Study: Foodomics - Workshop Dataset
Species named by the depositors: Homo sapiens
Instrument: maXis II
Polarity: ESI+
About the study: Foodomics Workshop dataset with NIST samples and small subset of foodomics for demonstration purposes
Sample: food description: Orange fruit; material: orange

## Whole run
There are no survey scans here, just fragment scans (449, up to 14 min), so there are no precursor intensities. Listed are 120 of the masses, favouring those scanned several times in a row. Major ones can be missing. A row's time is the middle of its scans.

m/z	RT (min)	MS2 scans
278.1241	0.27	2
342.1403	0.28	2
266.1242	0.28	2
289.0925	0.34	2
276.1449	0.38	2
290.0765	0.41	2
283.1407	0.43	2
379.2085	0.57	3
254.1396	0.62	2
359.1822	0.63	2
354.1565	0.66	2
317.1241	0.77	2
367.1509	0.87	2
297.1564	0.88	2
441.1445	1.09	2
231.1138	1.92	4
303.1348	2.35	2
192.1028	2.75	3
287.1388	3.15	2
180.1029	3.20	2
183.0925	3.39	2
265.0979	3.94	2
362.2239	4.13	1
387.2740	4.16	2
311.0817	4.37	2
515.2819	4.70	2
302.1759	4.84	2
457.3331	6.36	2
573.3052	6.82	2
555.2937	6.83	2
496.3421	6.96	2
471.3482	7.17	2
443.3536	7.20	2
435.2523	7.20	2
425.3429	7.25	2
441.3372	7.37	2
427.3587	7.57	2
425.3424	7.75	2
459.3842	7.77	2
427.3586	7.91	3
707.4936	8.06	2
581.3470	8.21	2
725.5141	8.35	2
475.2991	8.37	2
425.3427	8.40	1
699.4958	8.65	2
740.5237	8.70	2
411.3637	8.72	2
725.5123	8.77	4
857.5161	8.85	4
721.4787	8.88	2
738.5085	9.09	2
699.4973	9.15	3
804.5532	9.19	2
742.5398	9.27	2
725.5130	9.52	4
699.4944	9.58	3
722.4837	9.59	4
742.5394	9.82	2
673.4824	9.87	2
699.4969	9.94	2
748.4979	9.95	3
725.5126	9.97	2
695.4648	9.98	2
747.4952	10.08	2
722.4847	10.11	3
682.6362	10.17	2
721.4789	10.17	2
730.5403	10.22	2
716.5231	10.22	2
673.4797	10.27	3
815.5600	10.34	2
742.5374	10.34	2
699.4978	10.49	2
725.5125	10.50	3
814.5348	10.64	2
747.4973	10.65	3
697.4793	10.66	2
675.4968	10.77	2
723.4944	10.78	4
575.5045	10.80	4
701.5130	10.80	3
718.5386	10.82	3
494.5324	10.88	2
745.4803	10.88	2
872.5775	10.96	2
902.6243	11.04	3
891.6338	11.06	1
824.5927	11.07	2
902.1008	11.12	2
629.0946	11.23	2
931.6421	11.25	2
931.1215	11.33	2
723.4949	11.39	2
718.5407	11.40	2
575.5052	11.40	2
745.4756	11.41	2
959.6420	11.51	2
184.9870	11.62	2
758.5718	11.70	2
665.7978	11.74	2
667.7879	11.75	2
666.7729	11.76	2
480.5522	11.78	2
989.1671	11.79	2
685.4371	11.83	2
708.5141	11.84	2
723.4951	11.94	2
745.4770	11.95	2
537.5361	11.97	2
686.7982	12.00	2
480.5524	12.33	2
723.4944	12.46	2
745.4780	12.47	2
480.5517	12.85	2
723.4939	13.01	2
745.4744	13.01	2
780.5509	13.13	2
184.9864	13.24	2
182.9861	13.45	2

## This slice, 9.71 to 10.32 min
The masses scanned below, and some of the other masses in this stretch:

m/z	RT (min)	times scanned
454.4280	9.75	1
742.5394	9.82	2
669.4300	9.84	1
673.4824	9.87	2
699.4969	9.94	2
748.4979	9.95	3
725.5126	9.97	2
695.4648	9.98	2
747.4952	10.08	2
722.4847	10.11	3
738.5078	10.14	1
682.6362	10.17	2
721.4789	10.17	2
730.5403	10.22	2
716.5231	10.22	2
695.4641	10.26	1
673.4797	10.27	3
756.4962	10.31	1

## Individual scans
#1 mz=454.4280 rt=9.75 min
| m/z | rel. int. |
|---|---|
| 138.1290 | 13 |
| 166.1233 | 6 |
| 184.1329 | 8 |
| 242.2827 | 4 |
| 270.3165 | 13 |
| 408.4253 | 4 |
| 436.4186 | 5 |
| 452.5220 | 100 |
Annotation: Composition C28H56NO3+; not identified further. Much of the strong signal is not assigned to this ion.

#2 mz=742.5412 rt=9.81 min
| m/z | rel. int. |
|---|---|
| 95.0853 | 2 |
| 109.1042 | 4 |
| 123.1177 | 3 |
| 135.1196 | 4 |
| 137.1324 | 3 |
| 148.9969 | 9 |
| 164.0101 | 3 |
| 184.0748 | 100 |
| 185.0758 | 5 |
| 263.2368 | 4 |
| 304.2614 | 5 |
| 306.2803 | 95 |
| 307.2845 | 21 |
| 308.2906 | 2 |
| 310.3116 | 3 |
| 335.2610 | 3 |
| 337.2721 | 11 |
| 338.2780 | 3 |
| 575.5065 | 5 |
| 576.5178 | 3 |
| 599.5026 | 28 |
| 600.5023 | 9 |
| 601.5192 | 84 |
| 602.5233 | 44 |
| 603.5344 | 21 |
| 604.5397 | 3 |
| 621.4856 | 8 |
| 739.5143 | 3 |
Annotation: Peaks explained: 601.5192 C39H69O4+, 600.5023 C38H66NO4+, 306.2803 C20H36NO+, 184.0748 C5H15NO4P+. Composition C41H77NO8P+; not identified further.

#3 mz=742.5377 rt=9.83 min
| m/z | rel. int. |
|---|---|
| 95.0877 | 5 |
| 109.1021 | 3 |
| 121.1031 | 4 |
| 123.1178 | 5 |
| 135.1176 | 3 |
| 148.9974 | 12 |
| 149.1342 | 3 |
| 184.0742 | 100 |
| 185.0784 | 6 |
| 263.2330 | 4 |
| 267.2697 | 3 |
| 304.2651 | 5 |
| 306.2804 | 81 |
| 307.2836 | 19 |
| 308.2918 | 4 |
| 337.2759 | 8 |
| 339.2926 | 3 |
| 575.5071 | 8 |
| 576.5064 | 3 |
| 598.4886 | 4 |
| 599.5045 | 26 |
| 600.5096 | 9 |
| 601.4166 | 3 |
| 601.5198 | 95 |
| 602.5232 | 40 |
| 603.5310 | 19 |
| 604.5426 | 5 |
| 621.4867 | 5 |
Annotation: Fragments: 601.5198 C39H69O4+, 599.5045 C39H67O4+, 306.2804 C20H36NO+, 184.0742 C5H15NO4P+. Composition C41H77NO8P+; not identified further. Likely class: Glycerophospholipids.

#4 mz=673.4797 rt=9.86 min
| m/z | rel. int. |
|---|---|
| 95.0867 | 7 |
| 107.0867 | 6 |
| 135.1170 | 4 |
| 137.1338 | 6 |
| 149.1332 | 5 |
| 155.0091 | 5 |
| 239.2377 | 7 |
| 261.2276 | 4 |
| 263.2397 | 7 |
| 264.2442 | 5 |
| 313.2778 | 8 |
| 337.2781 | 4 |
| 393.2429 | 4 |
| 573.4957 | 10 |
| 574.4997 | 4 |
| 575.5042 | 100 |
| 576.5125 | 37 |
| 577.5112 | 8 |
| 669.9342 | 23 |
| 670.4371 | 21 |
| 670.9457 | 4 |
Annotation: C37H70O8P+; most likely C37H69O8P as [M+H]+. No structure assigned.

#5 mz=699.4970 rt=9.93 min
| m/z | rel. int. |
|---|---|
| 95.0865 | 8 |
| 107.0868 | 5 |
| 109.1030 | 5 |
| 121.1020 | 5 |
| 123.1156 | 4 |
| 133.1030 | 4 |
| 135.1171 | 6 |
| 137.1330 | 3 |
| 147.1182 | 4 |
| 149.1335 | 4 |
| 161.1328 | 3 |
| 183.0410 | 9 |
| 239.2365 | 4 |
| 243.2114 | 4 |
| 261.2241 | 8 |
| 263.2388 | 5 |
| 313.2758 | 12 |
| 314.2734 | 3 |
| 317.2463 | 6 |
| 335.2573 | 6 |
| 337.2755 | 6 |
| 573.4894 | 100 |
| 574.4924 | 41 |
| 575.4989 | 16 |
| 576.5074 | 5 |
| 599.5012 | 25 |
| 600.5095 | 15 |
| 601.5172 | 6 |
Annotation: Fragments: 573.4894 C37H65O4+, 337.2755 C21H37O3+, 313.2758 C19H37O3+, 261.2241 C18H29O+, 135.1171 C10H15+, 95.0865 C7H11+. C39H72O8P+; most likely C39H71O8P as [M+H]+. No structure assigned.

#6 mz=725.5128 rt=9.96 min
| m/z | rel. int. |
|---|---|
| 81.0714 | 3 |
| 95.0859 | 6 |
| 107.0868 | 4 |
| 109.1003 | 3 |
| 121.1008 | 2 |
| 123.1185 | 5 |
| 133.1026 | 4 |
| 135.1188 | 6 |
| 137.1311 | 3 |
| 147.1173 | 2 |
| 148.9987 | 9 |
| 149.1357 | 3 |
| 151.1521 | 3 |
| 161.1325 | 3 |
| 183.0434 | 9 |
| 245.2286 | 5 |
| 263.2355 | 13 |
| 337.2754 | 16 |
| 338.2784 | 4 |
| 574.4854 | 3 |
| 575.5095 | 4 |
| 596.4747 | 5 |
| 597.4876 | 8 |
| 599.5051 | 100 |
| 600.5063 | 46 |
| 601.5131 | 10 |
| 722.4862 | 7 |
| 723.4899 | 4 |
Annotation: C41H74O8P+; most likely C41H73O8P as [M+H]+. No structure assigned.

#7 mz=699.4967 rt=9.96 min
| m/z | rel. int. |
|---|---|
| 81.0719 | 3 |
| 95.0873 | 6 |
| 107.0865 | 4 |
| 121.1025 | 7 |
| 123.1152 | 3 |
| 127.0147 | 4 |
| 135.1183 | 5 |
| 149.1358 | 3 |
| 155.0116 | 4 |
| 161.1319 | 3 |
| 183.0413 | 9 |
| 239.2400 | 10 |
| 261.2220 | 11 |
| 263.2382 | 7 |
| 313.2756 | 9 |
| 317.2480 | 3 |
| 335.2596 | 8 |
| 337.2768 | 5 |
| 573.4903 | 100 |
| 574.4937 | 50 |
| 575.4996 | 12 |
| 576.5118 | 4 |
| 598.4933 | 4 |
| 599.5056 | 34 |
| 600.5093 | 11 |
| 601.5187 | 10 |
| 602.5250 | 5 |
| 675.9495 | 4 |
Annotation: Fragment formulas: 599.5056 C39H67O4+, 573.4903 C37H65O4+. C39H72O8P+; most likely C39H71O8P as [M+H]+. No structure assigned.

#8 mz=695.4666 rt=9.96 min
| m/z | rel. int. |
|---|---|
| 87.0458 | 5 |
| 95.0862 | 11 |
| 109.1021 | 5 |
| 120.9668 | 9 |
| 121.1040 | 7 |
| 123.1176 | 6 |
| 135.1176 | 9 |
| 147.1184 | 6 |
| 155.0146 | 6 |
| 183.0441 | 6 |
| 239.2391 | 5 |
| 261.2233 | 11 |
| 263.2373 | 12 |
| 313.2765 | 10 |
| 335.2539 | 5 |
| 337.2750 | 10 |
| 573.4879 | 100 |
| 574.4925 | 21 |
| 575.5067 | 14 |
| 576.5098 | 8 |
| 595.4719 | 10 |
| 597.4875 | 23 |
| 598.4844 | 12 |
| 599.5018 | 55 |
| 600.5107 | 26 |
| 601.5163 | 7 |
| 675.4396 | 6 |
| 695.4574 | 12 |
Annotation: Ion formula probably C37H69NaO8P+.
Possible structures for C37H69O8P [M+Na]+ (probability):
- CCCCCCC=CCCCCCCCC(=O)OCC(COP(=O)(O)OCC)OC(=O)CCCCCCCC=CCCCCCC 0.11
- something else 0.89

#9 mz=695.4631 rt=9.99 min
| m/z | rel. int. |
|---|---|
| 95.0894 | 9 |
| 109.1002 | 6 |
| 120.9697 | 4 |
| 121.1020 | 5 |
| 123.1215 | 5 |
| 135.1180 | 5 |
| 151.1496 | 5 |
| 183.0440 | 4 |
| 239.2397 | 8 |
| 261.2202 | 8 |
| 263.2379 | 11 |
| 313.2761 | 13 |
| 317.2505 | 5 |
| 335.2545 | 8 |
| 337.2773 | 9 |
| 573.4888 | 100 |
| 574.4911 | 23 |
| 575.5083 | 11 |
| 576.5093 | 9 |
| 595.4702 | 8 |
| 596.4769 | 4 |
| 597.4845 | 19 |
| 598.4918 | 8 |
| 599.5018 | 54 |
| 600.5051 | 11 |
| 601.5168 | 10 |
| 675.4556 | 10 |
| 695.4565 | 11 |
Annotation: Ion formula probably C37H69NaO8P+.
Possible structures for C37H69O8P [M+Na]+ (probability):
- CCCCCCC=CCCCCCCCC(=O)OCC(COP(=O)(O)OCC)OC(=O)CCCCCCCC=CCCCCCC 0.11
- something else 0.89

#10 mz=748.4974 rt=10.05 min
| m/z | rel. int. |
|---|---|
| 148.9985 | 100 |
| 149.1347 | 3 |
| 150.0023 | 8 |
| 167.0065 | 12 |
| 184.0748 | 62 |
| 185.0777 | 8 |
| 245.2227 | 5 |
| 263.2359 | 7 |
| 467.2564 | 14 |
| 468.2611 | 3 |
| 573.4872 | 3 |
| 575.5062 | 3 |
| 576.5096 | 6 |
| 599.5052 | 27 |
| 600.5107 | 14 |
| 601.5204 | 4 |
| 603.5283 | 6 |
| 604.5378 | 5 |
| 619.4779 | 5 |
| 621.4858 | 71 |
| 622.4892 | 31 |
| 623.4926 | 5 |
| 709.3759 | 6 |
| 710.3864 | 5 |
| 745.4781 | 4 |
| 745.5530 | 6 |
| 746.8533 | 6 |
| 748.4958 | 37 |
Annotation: Assigned product ions: 619.4779 C41H63O4+, 599.5052 C39H67O4+, 467.2564 C25H40O6P+, 184.0748 C5H15NO4P+. [M+H]+ of PC 34:7, C42H70NO8P (rule-based lipid annotation).

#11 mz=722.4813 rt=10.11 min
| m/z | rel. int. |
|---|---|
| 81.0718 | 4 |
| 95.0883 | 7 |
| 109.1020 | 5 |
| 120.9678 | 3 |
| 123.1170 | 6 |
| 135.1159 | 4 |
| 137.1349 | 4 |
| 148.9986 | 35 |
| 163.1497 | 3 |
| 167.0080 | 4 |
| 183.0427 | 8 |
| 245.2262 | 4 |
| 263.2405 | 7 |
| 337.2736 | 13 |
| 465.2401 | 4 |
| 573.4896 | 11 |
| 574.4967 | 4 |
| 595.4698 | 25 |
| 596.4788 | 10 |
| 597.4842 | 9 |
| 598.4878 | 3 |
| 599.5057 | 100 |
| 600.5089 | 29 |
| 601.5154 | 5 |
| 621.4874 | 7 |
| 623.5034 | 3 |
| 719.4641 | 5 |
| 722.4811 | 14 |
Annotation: C39H71NaO8P+; most likely C39H71O8P as [M+Na]+. No structure assigned. What was isolated is the M+1 isotope of that ion.

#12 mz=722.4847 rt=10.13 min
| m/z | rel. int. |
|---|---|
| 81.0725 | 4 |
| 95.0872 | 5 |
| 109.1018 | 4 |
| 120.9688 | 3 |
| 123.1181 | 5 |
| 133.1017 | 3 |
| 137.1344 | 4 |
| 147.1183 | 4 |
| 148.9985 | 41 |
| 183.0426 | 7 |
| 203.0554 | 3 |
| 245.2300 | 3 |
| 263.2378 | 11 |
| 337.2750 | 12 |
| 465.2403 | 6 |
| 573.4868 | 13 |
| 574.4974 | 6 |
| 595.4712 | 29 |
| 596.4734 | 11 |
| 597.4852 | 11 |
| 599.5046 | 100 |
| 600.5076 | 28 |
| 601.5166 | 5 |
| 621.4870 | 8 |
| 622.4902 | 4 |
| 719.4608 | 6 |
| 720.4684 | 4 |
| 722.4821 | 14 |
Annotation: [M+Na]+ of C39H71O8P; a weak lead is CCC=CCC=CCC=CCCCCCCCCCC(=O)OC(COC(=O)CCCCCCCCCCCCCC)COP(=O)(O)OC or something close to it. What was isolated is the M+1 isotope of that ion.

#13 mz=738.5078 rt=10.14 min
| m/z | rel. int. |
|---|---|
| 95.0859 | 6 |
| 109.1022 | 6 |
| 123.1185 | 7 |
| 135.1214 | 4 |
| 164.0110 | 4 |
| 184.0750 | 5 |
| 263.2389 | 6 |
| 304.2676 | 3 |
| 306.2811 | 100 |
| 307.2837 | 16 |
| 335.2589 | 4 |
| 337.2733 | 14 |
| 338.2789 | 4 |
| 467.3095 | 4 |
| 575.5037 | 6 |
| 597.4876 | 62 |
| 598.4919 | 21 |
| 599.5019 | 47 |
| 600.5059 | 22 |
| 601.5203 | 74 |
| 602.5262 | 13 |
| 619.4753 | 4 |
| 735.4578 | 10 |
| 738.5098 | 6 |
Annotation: Precursor loses C2H8NO4P to 597.4876. C39H74NNaO8P+; most likely C39H74NO8P as [M+Na]+. No structure assigned.

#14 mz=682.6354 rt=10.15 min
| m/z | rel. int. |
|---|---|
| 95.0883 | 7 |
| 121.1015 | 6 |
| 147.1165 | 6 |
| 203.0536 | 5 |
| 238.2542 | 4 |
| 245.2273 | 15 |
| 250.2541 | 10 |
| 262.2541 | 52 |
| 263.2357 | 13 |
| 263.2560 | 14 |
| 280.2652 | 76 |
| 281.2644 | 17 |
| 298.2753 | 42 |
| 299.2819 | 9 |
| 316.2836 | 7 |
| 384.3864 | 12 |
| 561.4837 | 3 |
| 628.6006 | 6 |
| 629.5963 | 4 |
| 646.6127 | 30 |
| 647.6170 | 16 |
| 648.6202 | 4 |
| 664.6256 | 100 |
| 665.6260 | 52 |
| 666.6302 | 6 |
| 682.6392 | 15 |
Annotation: Fragments: 664.6256 C42H82NO4+, 280.2652 C18H34NO+. C42H84NO5+; most likely C42H83NO5 as [M+H]+. No structure assigned.

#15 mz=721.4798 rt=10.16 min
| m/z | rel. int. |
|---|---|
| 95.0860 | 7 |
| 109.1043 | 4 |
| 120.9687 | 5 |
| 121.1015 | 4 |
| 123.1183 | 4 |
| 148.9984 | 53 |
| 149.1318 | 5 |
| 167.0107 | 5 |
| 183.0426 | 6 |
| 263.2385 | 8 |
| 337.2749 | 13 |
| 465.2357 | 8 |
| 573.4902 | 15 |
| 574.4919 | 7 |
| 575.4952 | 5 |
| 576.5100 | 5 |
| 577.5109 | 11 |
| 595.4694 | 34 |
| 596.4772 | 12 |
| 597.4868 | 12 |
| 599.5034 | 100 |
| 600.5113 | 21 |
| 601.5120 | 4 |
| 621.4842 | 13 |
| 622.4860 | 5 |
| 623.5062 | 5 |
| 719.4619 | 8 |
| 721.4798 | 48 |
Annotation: C39H71NaO8P+; most likely C39H71O8P as [M+Na]+. No structure assigned.

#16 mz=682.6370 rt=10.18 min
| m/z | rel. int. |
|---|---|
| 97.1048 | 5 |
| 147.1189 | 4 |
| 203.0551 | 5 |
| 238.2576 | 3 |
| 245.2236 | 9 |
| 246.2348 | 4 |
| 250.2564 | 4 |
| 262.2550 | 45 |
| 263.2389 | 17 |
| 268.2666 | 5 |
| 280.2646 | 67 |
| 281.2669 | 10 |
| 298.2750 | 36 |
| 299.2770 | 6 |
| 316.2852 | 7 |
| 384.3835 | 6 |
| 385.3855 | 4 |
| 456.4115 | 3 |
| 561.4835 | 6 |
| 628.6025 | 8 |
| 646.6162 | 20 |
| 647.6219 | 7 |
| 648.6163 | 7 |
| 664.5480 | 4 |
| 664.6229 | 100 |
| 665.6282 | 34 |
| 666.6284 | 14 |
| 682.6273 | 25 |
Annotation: Precursor loses 2 H2O to 646.6162. Ion formula probably C42H84NO5+. The call may need more than this one scan.

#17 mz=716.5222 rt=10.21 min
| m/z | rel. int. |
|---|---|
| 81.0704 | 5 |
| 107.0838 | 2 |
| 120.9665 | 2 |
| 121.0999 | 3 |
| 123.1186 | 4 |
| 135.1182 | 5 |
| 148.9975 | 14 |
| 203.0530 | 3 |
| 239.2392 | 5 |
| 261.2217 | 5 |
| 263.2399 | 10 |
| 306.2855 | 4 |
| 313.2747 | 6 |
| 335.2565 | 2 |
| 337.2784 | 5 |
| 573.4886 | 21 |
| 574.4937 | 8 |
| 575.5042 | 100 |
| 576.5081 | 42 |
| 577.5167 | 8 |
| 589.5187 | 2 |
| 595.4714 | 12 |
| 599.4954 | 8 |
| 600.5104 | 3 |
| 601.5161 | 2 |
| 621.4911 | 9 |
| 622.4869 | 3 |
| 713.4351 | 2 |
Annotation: Comes out with scan 13, and together they fit one molecule, C39H74NO8P, as [M+Na]+ there and [M+H]+ here. [M+H]+ of PE 34:2, C39H74NO8P (rule-based lipid annotation). Only the total of carbons and double bonds is known.

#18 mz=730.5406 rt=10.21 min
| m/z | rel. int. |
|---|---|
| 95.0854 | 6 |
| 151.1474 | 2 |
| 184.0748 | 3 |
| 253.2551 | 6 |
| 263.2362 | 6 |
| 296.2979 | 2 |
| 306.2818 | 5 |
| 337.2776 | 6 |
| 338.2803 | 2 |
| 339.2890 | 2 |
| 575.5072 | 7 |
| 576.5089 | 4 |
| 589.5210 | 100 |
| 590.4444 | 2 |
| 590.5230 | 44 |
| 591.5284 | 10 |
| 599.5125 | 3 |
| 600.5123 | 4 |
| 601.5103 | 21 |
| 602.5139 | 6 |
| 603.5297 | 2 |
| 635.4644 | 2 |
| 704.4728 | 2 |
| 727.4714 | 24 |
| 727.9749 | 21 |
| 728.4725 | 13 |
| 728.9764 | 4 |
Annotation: phosphatidylethanolamine; PE 35:2; C40H76NO8P; [M+H]+. Sum composition; the individual chains are not resolved.

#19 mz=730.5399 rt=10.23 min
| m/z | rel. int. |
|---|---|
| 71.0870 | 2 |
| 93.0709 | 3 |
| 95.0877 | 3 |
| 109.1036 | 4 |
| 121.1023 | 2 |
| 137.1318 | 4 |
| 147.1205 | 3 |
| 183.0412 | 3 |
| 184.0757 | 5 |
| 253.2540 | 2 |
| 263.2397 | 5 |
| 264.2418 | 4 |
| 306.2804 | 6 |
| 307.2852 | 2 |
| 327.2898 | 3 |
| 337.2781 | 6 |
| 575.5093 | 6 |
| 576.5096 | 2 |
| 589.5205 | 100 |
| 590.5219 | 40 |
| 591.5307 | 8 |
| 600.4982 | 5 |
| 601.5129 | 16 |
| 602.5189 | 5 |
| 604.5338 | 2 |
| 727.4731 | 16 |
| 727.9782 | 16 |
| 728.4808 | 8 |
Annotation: Fragments are those of a phosphatidylethanolamine. Mass fits PE 35:2, C40H76NO8P, as [M+H]+.

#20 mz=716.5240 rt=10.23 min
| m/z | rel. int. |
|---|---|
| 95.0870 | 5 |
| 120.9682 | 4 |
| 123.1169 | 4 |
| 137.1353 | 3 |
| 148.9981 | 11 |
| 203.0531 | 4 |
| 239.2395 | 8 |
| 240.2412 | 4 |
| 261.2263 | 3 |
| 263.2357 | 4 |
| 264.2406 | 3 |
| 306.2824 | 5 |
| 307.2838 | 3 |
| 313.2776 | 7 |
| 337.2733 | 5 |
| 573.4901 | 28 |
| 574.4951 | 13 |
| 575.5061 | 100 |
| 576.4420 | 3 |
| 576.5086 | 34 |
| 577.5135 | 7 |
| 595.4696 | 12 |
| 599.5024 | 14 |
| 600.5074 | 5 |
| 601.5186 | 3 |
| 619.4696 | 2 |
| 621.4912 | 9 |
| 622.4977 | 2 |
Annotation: Comes out with scan 13, and together they fit one molecule, C39H74NO8P, as [M+Na]+ there and [M+H]+ here. Fragment formulas: 575.5061 C37H67O4+, 573.4901 C37H65O4+, 306.2824 C20H36NO+, 239.2395 C16H31O+, 95.0870 C7H11+. Fragments are those of a phosphatidylethanolamine. Mass fits PE 34:2, C39H74NO8P, as [M+H]+. Only the total of carbons and double bonds is known.

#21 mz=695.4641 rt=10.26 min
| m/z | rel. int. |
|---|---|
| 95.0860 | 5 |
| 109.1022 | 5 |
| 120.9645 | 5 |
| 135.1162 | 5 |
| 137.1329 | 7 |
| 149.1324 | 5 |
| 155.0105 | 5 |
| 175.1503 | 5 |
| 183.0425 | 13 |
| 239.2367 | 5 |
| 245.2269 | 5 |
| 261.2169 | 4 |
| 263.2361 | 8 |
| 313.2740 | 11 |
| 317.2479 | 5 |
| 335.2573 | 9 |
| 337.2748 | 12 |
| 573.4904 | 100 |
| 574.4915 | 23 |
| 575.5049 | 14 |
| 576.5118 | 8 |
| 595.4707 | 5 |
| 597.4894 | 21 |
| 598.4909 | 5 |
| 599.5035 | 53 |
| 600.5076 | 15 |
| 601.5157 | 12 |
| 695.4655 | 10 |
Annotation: Precursor loses H3PO4 to 597.4894. Peaks explained: 599.5035 C37H68NaO4+, 573.4904 C35H66NaO4+. Ion formula probably C37H69NaO8P+.
Possible structures for C37H69O8P [M+Na]+ (probability):
- CCCCCCC=CCCCCCCCC(=O)OCC(COP(=O)(O)OCC)OC(=O)CCCCCCCC=CCCCCCC 0.11
- something else 0.89

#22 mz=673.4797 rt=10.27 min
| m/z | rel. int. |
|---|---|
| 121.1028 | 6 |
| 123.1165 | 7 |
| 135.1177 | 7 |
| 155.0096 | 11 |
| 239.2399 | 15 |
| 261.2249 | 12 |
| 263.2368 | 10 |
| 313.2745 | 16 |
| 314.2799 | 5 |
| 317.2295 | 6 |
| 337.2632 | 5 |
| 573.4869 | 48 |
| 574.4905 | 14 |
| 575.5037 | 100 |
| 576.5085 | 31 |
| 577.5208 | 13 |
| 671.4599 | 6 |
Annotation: Precursor loses H3PO4 to 575.5037. Small ions: 135.1177 C10H15+.

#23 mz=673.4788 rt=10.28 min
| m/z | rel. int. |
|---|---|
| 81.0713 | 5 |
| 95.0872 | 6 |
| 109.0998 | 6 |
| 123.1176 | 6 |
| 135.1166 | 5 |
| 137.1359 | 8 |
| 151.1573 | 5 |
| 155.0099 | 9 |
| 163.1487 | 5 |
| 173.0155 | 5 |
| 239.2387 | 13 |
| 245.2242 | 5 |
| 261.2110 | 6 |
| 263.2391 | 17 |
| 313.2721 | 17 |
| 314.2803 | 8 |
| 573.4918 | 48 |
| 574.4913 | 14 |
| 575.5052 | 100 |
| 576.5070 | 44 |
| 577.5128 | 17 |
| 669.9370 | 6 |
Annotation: Precursor loses H3PO4 to 575.5052. Small ions: 123.1176 C9H15+.

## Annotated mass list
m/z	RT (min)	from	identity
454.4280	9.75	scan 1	probably C28H56NO3+ (the spectrum may be mixed)
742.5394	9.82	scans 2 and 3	C41H77NO8P+
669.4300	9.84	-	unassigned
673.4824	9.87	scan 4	probably C37H69O8P [M+H]+
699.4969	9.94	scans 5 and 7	probably C39H71O8P [M+H]+
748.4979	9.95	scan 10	PC 34:7, C42H70NO8P [M+H]+
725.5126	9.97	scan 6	probably C41H73O8P [M+H]+
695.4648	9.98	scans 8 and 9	tentatively C37H69NaO8P+
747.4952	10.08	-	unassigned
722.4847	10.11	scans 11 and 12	perhaps an isotope peak of C39H71NaO8P+
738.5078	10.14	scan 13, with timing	probably [M+Na]+ of the molecule that gives 716.5231 (PE 34:2)
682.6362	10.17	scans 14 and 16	probably C42H83NO5 [M+H]+
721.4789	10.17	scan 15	probably C39H71O8P [M+Na]+
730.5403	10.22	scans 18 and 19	PE 35:2, C40H76NO8P [M+H]+
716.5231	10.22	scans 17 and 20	PE 34:2, C39H74NO8P [M+H]+
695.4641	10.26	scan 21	tentatively C37H69NaO8P+
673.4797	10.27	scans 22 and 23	unassigned
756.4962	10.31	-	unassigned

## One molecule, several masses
- At 10.22 min, 2 masses probably come from one molecule, PE 34:2 (C39H74NO8P): 716.5231 [M+H]+ and 738.5078 [M+Na]+.